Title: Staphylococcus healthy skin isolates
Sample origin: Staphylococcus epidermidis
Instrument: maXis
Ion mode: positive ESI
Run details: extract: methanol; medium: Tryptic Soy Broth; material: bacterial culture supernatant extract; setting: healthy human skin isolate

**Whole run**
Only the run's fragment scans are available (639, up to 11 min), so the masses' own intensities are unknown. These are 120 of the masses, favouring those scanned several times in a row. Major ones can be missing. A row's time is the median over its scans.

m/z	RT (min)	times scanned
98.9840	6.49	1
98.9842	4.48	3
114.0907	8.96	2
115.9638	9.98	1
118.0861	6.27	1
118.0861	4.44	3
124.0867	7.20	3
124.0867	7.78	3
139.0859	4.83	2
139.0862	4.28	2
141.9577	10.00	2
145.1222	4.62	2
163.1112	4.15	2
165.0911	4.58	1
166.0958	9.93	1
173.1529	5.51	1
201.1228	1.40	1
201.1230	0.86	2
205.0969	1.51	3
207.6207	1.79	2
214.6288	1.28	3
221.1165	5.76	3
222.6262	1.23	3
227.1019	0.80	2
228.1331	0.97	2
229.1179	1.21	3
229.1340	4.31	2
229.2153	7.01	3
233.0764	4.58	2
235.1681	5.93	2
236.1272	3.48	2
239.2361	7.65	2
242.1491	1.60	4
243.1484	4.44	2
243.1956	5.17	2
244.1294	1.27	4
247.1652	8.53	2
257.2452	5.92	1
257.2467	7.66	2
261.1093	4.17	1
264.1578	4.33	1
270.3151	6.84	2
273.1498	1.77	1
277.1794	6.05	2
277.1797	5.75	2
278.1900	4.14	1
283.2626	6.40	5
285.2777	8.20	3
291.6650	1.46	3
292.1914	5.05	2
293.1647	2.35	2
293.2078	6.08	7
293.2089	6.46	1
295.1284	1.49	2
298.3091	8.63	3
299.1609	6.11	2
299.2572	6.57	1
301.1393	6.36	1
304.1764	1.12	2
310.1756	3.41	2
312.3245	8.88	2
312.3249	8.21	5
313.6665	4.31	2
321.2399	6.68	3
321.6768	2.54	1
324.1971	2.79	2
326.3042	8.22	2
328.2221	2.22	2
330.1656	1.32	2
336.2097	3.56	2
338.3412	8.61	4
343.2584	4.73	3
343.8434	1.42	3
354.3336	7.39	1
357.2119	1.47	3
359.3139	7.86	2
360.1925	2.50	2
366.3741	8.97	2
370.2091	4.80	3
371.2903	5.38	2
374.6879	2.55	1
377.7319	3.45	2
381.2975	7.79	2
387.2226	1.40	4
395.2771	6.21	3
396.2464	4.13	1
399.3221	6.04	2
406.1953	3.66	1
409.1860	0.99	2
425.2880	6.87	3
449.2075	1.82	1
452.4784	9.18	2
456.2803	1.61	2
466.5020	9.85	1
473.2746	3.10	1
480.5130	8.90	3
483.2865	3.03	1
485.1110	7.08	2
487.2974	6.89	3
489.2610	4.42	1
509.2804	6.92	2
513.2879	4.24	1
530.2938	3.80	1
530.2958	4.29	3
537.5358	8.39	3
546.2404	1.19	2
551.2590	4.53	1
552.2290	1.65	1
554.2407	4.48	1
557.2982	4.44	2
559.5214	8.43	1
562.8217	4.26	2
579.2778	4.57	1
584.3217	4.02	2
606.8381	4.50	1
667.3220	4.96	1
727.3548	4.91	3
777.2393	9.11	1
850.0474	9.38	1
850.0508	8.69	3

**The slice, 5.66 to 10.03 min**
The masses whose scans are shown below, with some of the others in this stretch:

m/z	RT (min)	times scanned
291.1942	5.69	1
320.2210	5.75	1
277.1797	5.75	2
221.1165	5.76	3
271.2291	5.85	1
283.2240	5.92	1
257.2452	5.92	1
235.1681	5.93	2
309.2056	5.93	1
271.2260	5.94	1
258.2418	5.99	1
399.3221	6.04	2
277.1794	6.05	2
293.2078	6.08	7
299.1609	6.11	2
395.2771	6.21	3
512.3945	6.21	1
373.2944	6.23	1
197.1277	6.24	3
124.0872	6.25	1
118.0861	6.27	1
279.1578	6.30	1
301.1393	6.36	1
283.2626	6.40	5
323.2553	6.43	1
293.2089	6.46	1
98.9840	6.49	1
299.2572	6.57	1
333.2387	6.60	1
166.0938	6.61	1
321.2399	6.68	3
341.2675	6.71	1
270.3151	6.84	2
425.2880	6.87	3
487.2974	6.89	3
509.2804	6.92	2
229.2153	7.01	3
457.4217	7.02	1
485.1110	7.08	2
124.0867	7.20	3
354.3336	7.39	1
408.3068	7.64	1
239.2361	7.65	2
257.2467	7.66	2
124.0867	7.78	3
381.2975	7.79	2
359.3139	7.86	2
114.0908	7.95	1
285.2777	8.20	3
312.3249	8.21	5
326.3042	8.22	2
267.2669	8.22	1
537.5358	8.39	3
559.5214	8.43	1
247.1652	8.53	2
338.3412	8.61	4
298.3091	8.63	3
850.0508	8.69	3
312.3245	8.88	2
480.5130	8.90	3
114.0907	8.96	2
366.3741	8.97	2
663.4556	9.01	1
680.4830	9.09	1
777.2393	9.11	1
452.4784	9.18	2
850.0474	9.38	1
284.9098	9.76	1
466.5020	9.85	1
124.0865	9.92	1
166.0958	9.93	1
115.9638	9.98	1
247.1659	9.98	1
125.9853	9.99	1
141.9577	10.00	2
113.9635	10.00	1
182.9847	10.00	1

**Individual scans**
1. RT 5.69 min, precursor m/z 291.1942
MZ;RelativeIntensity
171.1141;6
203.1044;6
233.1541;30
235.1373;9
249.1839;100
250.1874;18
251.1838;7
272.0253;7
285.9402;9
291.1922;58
Neutral losses: C2H2O to 249.1839. Composition C18H27O3+; not identified further. A better scan would help confirm this. Confidence 0.92.
Structure candidates for C18H26O3 [M+H]+, most likely first: Octinoxate, CCCCC(CC)COC(=O)C=Cc1ccc(OC)cc1, p=12%; COc1cc(C)c(OC(C)=O)c2c1C(C)CCC2C(C)C, p=3%; none of these, p=85%

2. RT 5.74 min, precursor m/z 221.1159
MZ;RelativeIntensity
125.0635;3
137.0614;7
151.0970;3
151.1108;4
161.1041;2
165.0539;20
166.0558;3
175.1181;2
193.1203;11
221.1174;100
Neutral losses: CO to 193.1203, C4H8 to 165.0539. Composition C13H17O3+; not identified further. A better scan would help confirm this. Confidence 0.98.

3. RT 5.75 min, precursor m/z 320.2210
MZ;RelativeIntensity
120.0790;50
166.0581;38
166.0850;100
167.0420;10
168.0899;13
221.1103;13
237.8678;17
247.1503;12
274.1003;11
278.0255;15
[M+H]+ of C19H29NO3; probably Phe-C10:0, CCCCCCCCCC(=O)NC(Cc1ccccc1)C(=O)O or a near isomer. Confidence 0.79. Class: Carboxylic acids and derivatives.
Structure candidates for C19H29NO3 [M+H]+, most likely first: Phe-C10:0, CCCCCCCCCC(=O)NC(Cc1ccccc1)C(=O)O, p=39%; 2-(3,7-dimethyloctanoylamino)-3-phenylpropanoic acid, CC(C)CCCC(C)CC(=O)NC(Cc1ccccc1)C(=O)O, p=20%; none of these, p=41%

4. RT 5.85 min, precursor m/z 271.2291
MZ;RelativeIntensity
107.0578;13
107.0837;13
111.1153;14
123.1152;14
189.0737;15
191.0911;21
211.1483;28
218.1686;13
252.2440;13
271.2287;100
Tentative composition C16H31O3+. A better scan would help confirm this.

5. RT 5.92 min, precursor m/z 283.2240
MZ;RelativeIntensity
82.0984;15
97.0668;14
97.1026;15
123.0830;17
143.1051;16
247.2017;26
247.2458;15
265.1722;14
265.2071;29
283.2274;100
Neutral losses: HCl to 247.2458, 2 H2O to 247.2017. Low-mass fragments fit 97.1026 C7H13+.

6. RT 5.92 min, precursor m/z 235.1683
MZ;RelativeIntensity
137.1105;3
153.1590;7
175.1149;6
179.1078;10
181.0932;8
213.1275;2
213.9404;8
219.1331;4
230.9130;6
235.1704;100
Neutral losses: C4H8 to 179.1078. Tentative composition C15H23O2+.

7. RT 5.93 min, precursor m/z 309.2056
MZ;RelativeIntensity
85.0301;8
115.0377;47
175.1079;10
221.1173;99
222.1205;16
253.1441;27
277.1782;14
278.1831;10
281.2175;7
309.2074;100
Neutral losses: CH4O to 277.1782, C4H8 to 253.1441. Tentative composition C18H29O4+. Confidence 0.58.
Structure candidates for C18H28O4 [M+H]+, most likely first: methyl 2,4-dibutoxy-5-ethylbenzoate, CCCCOc1cc(OCCCC)c(C(=O)OC)cc1CC, p=19%; none of these, p=81%

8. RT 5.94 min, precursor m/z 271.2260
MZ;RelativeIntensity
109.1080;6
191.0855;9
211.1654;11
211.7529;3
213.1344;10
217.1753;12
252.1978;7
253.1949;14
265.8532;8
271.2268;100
Tentative composition C16H31O3+. A better scan would help confirm this.

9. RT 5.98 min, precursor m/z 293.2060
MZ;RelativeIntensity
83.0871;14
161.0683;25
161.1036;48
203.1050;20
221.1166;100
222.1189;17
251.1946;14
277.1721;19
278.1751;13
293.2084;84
Neutral losses: C2H2O to 251.1946. Tentative composition C16H30NaO3+. This ion alone may not settle the call.

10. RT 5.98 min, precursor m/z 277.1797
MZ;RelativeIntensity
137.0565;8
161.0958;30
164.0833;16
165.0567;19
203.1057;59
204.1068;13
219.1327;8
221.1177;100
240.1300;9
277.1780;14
Neutral losses: C4H8 to 221.1177. Peaks explained: 221.1177 C13H17O3+, 203.1057 C13H15O2+. Ion C17H25O3+, likely [M+H]+ of C17H24O3; structure open. Confidence 0.73.

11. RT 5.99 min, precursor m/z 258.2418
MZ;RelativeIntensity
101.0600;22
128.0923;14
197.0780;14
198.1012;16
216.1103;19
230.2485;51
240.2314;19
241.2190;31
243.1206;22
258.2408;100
Neutral losses: H2O to 240.2314, CO to 230.2485. Tentative composition C15H32NO2+.

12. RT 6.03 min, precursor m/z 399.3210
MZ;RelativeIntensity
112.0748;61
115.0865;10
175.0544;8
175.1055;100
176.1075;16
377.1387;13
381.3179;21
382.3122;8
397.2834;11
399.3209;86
Fragments: 175.1055 C7H15N2O3+, 115.0865 C5H11N2O+, 112.0748 C6H10NO+. Ion C22H43N2O4+, likely [M+H]+ of C22H42N2O4; structure open. Confidence 0.95.
Structure candidates for C22H42N2O4 [M+H]+, most likely first: CCCCCCCCCCCCCCC(=O)NC(CCCNC(C)=O)C(=O)O (in silico), p=15%; CCCCCCCCCCCCCCC(=O)NCCCC(NC(C)=O)C(=O)O (in silico), p=5%; none of these, p=80%

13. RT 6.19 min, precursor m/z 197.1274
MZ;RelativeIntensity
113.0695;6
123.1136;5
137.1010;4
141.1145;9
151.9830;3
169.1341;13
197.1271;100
Neutral losses: CO to 169.1341. Tentative composition C10H17N2O2+. Confidence 0.52.
Structure candidates for C10H16N2O2 [M+H]+, most likely first: C=CC1(C)CN2CC(=O)N(C)CC2O1, p=11%; none of these, p=89%

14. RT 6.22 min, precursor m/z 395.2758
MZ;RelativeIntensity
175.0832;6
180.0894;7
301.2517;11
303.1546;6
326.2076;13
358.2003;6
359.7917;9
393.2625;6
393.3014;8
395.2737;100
Tentative composition C21H40NaO5+. This ion alone may not settle the call.

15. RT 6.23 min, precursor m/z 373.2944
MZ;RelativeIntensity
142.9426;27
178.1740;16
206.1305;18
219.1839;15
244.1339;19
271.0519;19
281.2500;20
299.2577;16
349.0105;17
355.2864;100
Neutral losses: H2O to 355.2864. Tentative composition C21H41O5+. A better scan would help confirm this.

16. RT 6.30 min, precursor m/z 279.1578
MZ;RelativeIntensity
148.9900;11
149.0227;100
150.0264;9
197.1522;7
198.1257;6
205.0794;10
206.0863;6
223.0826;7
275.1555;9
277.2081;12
Assigned product ions: 197.1522 C12H21O2+, 149.0227 C8H5O3+. Ion C16H23O4+, likely [M+H]+ of C16H22O4; structure open. Confidence 0.91. Class: Benzene and substituted derivatives.
Structure candidates for C16H22O4 [M+H]+, most likely first: Dibutyl phthalate, CCCCOC(=O)c1ccccc1C(=O)OCCCC, p=16%; Octyl hydrogen phthalate, CCCCCCCCOC(=O)c1ccccc1C(=O)O, p=3%; Diisobutyl phthalate, CC(C)COC(=O)c1ccccc1C(=O)OCC(C)C, p=3%; none of these, p=78%

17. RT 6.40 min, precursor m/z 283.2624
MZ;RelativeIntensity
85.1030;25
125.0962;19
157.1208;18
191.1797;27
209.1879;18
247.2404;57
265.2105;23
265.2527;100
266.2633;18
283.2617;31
Fragments: 265.2527 C18H33O+, 247.2404 C18H31+. Composition C18H35O2+; not identified further. Confidence 0.99.

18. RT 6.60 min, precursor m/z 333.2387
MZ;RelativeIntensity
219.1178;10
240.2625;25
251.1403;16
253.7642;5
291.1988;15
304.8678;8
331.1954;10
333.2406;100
Tentative composition C19H34NaO3+.

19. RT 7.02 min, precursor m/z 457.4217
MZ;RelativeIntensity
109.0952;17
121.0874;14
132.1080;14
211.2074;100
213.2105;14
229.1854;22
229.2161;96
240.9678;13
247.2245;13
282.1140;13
Assigned product ions: 247.2245 C14H31O3+, 229.2161 C14H29O2+, 211.2074 C14H27O+, 121.0874 C5H13O3+. Tentative composition C28H57O4+. Confidence 0.60.

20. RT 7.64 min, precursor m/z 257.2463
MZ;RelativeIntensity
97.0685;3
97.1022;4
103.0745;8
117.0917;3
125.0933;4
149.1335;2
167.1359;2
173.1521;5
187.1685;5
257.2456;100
Fragments: 187.1685 C11H23O2+, 173.1521 C10H21O2+, 117.0917 C6H13O2+, 103.0745 C5H11O2+, 97.1022 C7H13+. Ion C16H33O2+, likely [M+H]+ of C16H32O2; structure open. Confidence 0.94.
Structure candidates for C16H32O2 [M+H]+, most likely first: Methyl pentadecanoate, CCCCCCCCCCCCCCC(=O)OC, p=46%; Palmitic acid, CCCCCCCCCCCCCCCC(=O)O, p=3%; none of these, p=51%

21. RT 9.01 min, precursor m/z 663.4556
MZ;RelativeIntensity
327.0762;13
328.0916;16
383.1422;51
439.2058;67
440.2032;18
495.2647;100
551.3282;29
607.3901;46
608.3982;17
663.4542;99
Composition C42H64O4P+; not identified further. Confidence 0.94.

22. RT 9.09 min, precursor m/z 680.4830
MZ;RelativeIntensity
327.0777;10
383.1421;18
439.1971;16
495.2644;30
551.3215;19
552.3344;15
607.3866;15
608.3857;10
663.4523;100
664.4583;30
Neutral losses: NH3 to 663.4523. Likely Tris(2,4-di-tert-butylphenyl)phosphate, CC(C)(C)c1ccc(OP(=O)(Oc2ccc(C(C)(C)C)cc2C(C)(C)C)Oc2ccc(C(C)(C)C)cc2C(C)(C)C)c(C(C)(C)C)c1 (C42H63O4P, [M+NH4]+). A better scan would help confirm this. Confidence 0.71.
Structure candidates for C42H63O4P [M+NH4]+, most likely first: Tris(2,4-di-tert-butylphenyl)phosphate, CC(C)(C)c1ccc(OP(=O)(Oc2ccc(C(C)(C)C)cc2C(C)(C)C)Oc2ccc(C(C)(C)C)cc2C(C)(C)C)c(C(C)(C)C)c1, p=71%; none of these, p=29%

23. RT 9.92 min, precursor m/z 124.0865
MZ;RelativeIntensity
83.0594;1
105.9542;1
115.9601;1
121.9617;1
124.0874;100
Tentative composition C6H10N3+.

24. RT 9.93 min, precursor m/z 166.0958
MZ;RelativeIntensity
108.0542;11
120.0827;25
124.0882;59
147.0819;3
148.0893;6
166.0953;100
Tentative composition C8H12N3O+. A better scan would help confirm this.

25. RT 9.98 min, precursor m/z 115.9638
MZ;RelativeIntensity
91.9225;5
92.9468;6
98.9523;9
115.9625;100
Likely inorganic or metal-containing ion. Confidence 0.80.

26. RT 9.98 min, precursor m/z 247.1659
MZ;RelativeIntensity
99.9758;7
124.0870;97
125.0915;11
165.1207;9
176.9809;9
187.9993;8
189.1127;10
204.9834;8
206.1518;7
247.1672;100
Tentative composition C12H19N6+. A better scan would help confirm this. Confidence 0.86.

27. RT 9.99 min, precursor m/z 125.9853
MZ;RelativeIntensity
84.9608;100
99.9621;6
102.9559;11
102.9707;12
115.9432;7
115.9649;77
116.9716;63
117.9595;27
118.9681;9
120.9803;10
Likely inorganic or metal-containing ion. Confidence 0.80.

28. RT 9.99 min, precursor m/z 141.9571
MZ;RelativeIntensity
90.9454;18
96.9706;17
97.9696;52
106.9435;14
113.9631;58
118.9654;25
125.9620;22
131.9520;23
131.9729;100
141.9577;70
Likely inorganic or metal-containing ion. A better scan would help confirm this. Confidence 0.78.

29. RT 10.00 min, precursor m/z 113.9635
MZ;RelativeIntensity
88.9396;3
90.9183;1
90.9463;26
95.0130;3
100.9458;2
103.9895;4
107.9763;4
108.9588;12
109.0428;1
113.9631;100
Reads as iron adduct ion (FeC2H4NO+). Confidence 0.97.

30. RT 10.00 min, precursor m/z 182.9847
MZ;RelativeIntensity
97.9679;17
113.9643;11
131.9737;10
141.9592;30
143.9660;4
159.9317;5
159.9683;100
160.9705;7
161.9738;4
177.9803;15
Likely inorganic or metal-containing ion. Confidence 0.80.

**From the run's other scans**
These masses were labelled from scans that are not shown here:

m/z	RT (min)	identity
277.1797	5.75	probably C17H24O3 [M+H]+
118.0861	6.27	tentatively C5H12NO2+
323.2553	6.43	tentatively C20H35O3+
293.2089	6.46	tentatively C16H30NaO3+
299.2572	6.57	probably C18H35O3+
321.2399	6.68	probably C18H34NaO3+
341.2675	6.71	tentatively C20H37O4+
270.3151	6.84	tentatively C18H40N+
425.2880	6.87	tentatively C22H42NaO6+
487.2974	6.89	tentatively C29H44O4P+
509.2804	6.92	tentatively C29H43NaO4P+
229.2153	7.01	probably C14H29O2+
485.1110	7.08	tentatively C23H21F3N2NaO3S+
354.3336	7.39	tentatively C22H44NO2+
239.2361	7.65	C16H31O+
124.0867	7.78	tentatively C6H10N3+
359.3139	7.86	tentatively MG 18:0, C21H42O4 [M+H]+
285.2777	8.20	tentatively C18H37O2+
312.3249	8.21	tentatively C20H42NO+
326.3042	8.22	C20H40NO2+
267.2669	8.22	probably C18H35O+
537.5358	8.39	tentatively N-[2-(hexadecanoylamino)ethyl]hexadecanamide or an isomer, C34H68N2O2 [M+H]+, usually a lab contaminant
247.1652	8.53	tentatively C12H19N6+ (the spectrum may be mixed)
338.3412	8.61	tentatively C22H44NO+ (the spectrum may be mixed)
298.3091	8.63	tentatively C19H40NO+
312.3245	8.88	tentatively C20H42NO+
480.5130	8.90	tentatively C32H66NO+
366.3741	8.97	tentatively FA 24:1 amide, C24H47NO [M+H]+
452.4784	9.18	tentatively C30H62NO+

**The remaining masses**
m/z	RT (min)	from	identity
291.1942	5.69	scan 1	probably C18H27O3+
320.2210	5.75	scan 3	likely Phe-C10:0 or an isomer, C19H29NO3 [M+H]+
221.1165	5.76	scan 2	probably C13H17O3+
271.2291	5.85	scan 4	tentatively C16H31O3+
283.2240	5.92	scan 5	unknown
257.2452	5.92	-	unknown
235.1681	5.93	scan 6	tentatively C15H23O2+
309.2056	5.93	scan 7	tentatively C18H29O4+
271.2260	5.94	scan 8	tentatively C16H31O3+
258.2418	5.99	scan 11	tentatively C15H32NO2+
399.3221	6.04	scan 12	probably C22H42N2O4 [M+H]+
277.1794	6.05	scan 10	probably C17H24O3 [M+H]+
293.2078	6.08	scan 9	tentatively C16H30NaO3+
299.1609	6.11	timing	probably [M+Na]+ of the molecule that gives 277.1794 (C17H24O3)
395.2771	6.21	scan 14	tentatively C21H40NaO5+
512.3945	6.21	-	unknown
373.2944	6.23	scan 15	tentatively C21H41O5+
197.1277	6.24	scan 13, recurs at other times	tentatively C10H17N2O2+ (perhaps background, or a peak's tail)
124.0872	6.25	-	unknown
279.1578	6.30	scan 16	probably C16H22O4 [M+H]+
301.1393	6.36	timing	probably [M+Na]+ of the molecule that gives 279.1578 (C16H22O4)
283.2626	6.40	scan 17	C18H35O2+
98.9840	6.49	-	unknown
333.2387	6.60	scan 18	tentatively C19H34NaO3+
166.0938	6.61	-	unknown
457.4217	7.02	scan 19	tentatively C28H57O4+
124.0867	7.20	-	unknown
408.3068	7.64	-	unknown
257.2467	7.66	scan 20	probably C16H32O2 [M+H]+
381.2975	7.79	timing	probably [M+Na]+ of the molecule that gives 359.3139 (tentatively MG 18:0)
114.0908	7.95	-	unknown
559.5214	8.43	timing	probably [M+Na]+ of the molecule that gives 537.5358 (tentatively N-[2-(hexadecanoylamino)ethyl]hexadecanamide or an isomer), usually a lab contaminant
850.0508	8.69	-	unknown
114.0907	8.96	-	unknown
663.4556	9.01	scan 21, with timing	probably [M+H]+ of the molecule that gives 680.4830 (likely Tris(2,4-di-tert-butylphenyl)phosphate), usually a lab contaminant
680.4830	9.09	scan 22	likely Tris(2,4-di-tert-butylphenyl)phosphate, C42H63O4P [M+NH4]+, usually a lab contaminant
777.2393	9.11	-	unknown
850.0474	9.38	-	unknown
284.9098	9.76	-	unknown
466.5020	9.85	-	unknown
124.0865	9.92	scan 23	tentatively C6H10N3+
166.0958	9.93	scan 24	tentatively C8H12N3O+
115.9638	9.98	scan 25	probably an inorganic or metal-containing ion
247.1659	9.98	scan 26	tentatively C12H19N6+
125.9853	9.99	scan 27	probably an inorganic or metal-containing ion
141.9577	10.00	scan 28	probably an inorganic or metal-containing ion
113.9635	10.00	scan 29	probably an iron adduct ion
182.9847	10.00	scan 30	probably an inorganic or metal-containing ion

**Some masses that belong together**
- At 6.05 min, 2 masses probably come from one molecule, C17H24O3: 277.1794 [M+H]+ and 299.1609 [M+Na]+.
- At 6.30 min, 2 masses probably come from one molecule, C16H22O4: 279.1578 [M+H]+ and 301.1393 [M+Na]+.
- At 7.86 min, 2 masses probably come from one molecule, tentatively MG 18:0 (C21H42O4): 359.3139 [M+H]+ and 381.2975 [M+Na]+.
- At 8.39 min, 2 masses probably come from one molecule, tentatively N-[2-(hexadecanoylamino)ethyl]hexadecanamide or an isomer (C34H68N2O2), usually a lab contaminant: 537.5358 [M+H]+ and 559.5214 [M+Na]+.
- At 9.09 min, 2 masses probably come from one molecule, likely Tris(2,4-di-tert-butylphenyl)phosphate (C42H63O4P), usually a lab contaminant: 680.4830 [M+NH4]+ and 663.4556 [M+H]+.